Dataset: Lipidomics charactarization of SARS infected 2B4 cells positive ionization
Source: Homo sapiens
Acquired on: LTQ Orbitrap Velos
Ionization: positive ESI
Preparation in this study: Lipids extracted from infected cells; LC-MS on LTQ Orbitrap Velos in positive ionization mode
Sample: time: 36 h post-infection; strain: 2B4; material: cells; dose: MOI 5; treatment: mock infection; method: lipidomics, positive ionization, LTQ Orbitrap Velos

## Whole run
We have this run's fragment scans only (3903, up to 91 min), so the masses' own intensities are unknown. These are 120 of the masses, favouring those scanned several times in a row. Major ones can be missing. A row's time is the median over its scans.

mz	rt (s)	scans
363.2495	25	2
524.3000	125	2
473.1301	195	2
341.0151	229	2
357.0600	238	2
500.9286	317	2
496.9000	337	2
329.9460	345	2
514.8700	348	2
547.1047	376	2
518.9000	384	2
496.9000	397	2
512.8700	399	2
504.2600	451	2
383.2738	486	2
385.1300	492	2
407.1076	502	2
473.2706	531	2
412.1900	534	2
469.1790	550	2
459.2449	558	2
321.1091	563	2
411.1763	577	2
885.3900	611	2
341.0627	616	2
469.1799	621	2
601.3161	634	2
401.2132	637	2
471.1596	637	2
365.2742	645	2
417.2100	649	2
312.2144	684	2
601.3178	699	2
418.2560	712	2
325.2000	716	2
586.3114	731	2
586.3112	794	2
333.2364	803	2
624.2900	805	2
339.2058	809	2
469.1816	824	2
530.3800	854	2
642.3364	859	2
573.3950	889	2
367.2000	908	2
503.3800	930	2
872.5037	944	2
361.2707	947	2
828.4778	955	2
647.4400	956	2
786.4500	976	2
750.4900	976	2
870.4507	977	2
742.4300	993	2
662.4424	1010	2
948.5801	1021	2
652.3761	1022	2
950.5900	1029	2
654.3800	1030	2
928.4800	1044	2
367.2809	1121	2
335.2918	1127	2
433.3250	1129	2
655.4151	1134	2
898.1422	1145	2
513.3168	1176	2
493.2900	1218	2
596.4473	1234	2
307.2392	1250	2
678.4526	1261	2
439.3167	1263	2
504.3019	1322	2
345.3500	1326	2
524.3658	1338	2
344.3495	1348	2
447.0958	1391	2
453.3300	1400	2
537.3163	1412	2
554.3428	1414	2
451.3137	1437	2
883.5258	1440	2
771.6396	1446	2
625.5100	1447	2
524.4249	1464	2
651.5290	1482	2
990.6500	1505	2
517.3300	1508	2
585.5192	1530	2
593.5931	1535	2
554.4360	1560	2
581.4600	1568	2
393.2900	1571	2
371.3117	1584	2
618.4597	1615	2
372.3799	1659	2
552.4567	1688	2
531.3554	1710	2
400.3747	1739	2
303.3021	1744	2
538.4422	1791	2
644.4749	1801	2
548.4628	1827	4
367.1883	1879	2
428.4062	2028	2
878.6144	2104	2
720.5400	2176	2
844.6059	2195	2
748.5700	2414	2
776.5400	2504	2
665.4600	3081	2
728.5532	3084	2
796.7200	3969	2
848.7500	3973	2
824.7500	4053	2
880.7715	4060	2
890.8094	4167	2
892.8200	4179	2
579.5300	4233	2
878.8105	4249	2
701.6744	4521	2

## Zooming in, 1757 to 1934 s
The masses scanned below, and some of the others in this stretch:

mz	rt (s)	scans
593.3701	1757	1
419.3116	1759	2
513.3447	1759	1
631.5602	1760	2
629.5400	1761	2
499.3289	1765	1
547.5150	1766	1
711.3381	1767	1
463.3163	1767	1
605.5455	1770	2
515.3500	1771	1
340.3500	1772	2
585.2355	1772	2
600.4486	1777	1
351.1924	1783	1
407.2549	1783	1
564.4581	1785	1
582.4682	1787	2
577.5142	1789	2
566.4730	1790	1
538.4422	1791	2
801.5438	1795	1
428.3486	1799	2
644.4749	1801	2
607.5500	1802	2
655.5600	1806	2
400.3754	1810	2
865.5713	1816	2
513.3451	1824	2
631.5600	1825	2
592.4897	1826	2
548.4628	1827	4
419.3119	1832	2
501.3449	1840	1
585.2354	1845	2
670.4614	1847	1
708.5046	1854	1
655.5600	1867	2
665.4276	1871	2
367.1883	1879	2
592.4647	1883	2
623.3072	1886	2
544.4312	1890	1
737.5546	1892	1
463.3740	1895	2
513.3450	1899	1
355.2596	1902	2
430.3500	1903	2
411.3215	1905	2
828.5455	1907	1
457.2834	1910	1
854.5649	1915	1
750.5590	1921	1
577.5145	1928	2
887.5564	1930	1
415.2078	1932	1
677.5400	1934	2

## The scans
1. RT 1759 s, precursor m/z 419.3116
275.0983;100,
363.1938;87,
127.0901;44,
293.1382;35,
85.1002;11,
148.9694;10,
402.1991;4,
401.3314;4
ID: Tentative composition C26H43O4+. Much of the strong signal is not assigned to this ion.

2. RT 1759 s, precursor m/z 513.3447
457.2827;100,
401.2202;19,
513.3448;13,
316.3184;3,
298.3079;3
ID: Tentative composition C32H50O3P+.
Annotated peaks: 513.3448 precursor; 457.2827 C28H42O3P+ (C4H8 lost); 401.2202 C24H34O3P+ (C8H16 lost)
Chance of each structure for C32H49O3P [M+H]+: CC(C)COp1oc2c(C(C)(C)C)cc(C(C)(C)C)cc2c2cc(C(C)(C)C)cc(C(C)(C)C)c2o1: 0.12; CCCCOp1oc2c(C(C)(C)C)cc(C(C)(C)C)cc2c2cc(C(C)(C)C)cc(C(C)(C)C)c2o1 (in silico): 0.08; CC(C)COp1oc2c(CC(C)C)cc(CC(C)C)cc2c2cc(CC(C)C)cc(CC(C)C)c2o1: 0.04; something else: 0.76

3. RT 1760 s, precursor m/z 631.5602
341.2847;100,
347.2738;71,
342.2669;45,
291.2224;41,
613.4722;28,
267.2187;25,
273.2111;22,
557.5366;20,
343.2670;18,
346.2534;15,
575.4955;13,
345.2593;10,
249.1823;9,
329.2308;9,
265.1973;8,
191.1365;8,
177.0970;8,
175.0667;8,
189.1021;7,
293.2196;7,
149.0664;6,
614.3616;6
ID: Composition C41H75O4+; not identified further. This scan alone may not settle the call.

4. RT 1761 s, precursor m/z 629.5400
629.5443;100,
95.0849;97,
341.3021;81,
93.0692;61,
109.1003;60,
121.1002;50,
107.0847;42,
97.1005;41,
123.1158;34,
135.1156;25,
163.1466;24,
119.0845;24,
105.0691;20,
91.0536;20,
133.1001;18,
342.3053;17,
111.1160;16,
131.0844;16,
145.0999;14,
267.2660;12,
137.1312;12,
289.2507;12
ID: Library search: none. Formula candidates: C36H73N2O6+, score 0.55. If C36H73N2O6+: peaks explained: 341.3021 C21H41O3+, 289.2507 C20H33O+, 267.2660 C18H35O+, 163.1466 C12H19+, 145.0999 C11H13+, 137.1312 C10H17+, 135.1156 C10H15+, 133.1001 C10H13+, 131.0844 C10H11+, 123.1158 C9H15+, 121.1002 C9H13+, 119.0845 C9H11+, 111.1160 C8H15+, 109.1003 C8H13+, 107.0847 C8H11+, 105.0691 C8H9+, 97.1005 C7H13+, 95.0849 C7H11+, 93.0692 C7H9+, 91.0536 C7H7+.

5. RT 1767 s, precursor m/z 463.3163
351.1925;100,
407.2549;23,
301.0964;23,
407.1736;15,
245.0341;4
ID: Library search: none. Formula candidates: C31H43O3+, score 0.42. Losses from the precursor: C4H8 to 407.2549.

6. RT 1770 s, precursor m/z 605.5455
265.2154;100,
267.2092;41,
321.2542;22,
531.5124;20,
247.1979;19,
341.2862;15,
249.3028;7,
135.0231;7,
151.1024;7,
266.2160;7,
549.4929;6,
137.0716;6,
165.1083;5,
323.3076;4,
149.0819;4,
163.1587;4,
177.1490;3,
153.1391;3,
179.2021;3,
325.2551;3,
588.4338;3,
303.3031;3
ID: Tentative composition C39H73O4+.

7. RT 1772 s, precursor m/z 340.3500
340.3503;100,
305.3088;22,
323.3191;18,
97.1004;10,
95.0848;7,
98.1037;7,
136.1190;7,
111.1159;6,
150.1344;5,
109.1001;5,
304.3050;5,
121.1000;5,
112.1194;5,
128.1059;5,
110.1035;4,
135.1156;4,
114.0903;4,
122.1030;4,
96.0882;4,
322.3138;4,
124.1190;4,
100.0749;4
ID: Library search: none. No confident formula. Low-mass fragments fit 135.1156 C10H15+, 128.1059 C7H14NO+, 121.1000 C9H13+, 114.0903 C6H12NO+, 111.1159 C8H15+, 109.1001 C8H13+, 100.0749 C5H10NO+, 97.1004 C7H13+, 95.0848 C7H11+.

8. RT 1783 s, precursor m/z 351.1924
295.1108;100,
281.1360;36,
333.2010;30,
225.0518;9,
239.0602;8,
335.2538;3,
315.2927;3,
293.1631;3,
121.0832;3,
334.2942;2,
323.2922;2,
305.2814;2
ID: Composition C23H27O3+; not identified further. This scan alone may not settle the call. Much of the strong signal is not assigned to this ion.

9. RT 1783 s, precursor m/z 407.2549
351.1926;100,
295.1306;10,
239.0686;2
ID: Composition C27H35O3+; not identified further.
Annotated peaks: 351.1926 C23H27O3+ (C4H8 lost); 295.1306 C19H19O3+ (C8H16 lost)

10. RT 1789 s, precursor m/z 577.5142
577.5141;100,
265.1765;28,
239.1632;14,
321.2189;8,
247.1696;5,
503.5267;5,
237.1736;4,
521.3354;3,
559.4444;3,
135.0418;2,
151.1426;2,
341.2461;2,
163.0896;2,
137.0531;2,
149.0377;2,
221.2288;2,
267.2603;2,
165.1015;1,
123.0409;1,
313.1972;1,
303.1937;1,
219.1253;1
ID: Composition C37H69O4+; not identified further. This scan alone may not settle the call.

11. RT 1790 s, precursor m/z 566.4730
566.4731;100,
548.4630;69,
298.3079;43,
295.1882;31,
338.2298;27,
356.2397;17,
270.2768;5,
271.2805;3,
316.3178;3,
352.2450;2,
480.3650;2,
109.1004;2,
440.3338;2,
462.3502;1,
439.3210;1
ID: Tentative composition C34H64NO5+. This scan alone may not settle the call.
Annotated peaks: 566.4731 precursor; 548.4630 C34H62NO4+ (H2O lost); 356.2397 C19H34NO5+; 338.2298 C19H32NO4+; 298.3079 C19H40NO+; 295.1882 C17H27O4+; 270.2768 C17H36NO+

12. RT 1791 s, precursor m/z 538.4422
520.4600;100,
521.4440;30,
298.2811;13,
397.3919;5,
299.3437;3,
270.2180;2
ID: Tentative composition C32H60NO5+. This scan alone may not settle the call. Much of the strong signal is not assigned to this ion.

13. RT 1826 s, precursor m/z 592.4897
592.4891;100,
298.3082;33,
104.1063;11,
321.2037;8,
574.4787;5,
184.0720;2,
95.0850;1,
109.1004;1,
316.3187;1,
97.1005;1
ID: Level 4: C36H65NO5 | [M+H]+.
Annotated peaks: 592.4891 precursor; 574.4787 C36H64NO4+ (H2O lost); 321.2037 C19H29O4+; 298.3082 C19H40NO+; 104.1063 C5H14NO+

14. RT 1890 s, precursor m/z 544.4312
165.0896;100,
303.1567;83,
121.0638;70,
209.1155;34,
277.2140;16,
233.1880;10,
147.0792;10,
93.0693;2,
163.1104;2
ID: Composition C34H58NO4+; not identified further.
Annotated peaks: 303.1567 C18H23O4+; 277.2140 C18H29O2+; 233.1880 C16H25O+; 209.1155 C12H17O3+; 165.0896 C10H13O2+; 147.0792 C10H11O+; 121.0638 C8H9O+

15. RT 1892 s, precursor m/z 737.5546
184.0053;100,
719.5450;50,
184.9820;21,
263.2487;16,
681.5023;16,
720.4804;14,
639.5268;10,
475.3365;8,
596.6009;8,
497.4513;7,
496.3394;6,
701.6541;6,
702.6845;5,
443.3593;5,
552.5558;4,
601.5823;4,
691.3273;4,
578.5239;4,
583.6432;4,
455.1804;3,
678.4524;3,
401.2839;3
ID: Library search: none. Formula candidates: C42H78N2O6P+, score 0.08. Losses from the precursor: H2O to 719.5450.

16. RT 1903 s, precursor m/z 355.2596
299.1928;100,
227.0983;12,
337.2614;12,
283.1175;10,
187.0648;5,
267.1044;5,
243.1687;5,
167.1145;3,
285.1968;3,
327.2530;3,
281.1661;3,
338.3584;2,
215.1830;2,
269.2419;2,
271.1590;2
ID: Tentative composition C24H35O2+. This scan alone may not settle the call. Much of the strong signal is not assigned to this ion.

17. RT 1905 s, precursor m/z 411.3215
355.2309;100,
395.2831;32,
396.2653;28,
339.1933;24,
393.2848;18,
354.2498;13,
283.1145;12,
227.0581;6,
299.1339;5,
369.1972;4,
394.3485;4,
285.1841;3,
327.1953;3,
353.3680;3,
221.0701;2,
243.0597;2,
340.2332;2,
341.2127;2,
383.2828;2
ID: Tentative composition C28H43O2+. This scan alone may not settle the call. Much of the strong signal is not assigned to this ion.

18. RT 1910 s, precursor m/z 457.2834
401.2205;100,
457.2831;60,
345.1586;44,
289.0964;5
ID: Ion C28H42O3P+, likely [M+H]+ of C28H41O3P; structure open.
Annotated peaks: 457.2831 precursor; 401.2205 C24H34O3P+ (C4H8 lost); 345.1586 C20H26O3P+ (C8H16 lost); 289.0964 C16H18O3P+ (C12H24 lost)
Chance of each structure for C28H41O3P [M+H]+: CC(C)(C)c1cc(C(C)(C)C)c2op(O)oc3c(C(C)(C)C)cc(C(C)(C)C)cc3c2c1: 0.27; something else: 0.73

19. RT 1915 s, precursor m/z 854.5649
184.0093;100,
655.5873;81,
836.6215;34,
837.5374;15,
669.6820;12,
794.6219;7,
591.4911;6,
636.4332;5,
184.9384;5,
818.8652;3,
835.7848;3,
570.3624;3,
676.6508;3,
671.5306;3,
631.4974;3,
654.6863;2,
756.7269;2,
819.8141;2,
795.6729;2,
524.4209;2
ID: Tentative composition C50H81NO8P+. This scan alone may not settle the call.

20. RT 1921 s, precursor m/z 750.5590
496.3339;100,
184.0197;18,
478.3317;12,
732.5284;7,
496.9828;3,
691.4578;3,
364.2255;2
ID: Tentative composition C40H81NO9P+. This scan alone may not settle the call. Much of the strong signal is not assigned to this ion.

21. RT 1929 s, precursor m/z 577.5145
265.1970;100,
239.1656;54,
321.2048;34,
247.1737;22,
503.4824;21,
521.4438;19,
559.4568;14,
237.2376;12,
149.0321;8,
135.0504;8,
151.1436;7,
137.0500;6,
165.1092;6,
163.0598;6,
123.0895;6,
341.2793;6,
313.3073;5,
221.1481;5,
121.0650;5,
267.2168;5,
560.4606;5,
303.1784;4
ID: Composition C37H69O4+; not identified further. This scan alone may not settle the call.

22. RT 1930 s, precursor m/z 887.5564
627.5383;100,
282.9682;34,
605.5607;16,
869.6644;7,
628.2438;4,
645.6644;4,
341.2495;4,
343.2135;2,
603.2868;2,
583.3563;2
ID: Tentative composition C47H84O13P+. This scan alone may not settle the call.

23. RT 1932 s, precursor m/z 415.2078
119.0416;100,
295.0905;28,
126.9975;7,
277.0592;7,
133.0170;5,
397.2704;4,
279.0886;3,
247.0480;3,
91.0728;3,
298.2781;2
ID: Tentative composition C24H31O6+. This scan alone may not settle the call. Much of the strong signal is not assigned to this ion.

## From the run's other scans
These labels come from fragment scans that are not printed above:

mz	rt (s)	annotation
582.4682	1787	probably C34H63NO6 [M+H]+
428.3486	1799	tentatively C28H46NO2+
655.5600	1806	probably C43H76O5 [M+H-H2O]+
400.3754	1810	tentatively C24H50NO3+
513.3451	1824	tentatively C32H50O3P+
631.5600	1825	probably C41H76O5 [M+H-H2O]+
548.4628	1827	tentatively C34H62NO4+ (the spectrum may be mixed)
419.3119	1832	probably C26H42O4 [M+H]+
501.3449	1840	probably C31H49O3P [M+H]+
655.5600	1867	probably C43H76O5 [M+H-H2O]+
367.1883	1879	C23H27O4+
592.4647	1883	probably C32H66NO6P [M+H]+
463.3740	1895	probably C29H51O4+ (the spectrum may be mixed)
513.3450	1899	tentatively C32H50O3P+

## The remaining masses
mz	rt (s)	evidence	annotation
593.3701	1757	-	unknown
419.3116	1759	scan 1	tentatively C26H43O4+ (the spectrum may be mixed)
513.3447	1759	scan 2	tentatively C32H50O3P+
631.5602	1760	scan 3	probably C41H75O4+
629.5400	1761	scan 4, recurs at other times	unknown (perhaps background, or a peak's tail)
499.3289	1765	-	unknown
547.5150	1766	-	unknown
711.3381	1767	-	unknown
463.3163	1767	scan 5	unknown
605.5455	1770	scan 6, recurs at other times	tentatively C39H73O4+ (perhaps background, or a peak's tail)
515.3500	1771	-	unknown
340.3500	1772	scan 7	unknown
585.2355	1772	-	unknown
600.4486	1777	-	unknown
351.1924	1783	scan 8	probably C23H27O3+ (the spectrum may be mixed)
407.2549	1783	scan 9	C27H35O3+
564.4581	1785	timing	probably [M+H-H2O]+ of the molecule that gives 582.4682 (C34H63NO6)
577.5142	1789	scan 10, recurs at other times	probably C37H69O4+ (perhaps background, or a peak's tail)
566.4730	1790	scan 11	tentatively C34H64NO5+
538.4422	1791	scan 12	tentatively C32H60NO5+ (the spectrum may be mixed)
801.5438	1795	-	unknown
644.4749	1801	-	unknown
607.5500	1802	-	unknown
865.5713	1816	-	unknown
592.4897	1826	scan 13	probably C36H65NO5 [M+H]+
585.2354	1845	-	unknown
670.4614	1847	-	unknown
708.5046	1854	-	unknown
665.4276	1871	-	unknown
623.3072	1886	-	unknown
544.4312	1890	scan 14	C34H58NO4+
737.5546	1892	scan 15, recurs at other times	unknown (perhaps background, or a peak's tail)
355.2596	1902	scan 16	tentatively C24H35O2+ (the spectrum may be mixed)
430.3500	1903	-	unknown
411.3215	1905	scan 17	tentatively C28H43O2+ (the spectrum may be mixed)
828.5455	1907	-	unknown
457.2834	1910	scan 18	probably C28H41O3P [M+H]+
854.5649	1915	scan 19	tentatively C50H81NO8P+
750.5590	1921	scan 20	tentatively C40H81NO9P+ (the spectrum may be mixed)
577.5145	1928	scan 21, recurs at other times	probably C37H69O4+ (perhaps background, or a peak's tail)
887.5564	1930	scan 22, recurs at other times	tentatively C47H84O13P+ (perhaps background, or a peak's tail)
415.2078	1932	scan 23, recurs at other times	tentatively C24H31O6+ (the spectrum may be mixed) (perhaps background, or a peak's tail)
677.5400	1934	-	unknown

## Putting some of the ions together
- At 1787 s, 2 masses probably come from one molecule, C34H63NO6: 582.4682 [M+H]+ and 564.4581 [M+H-H2O]+.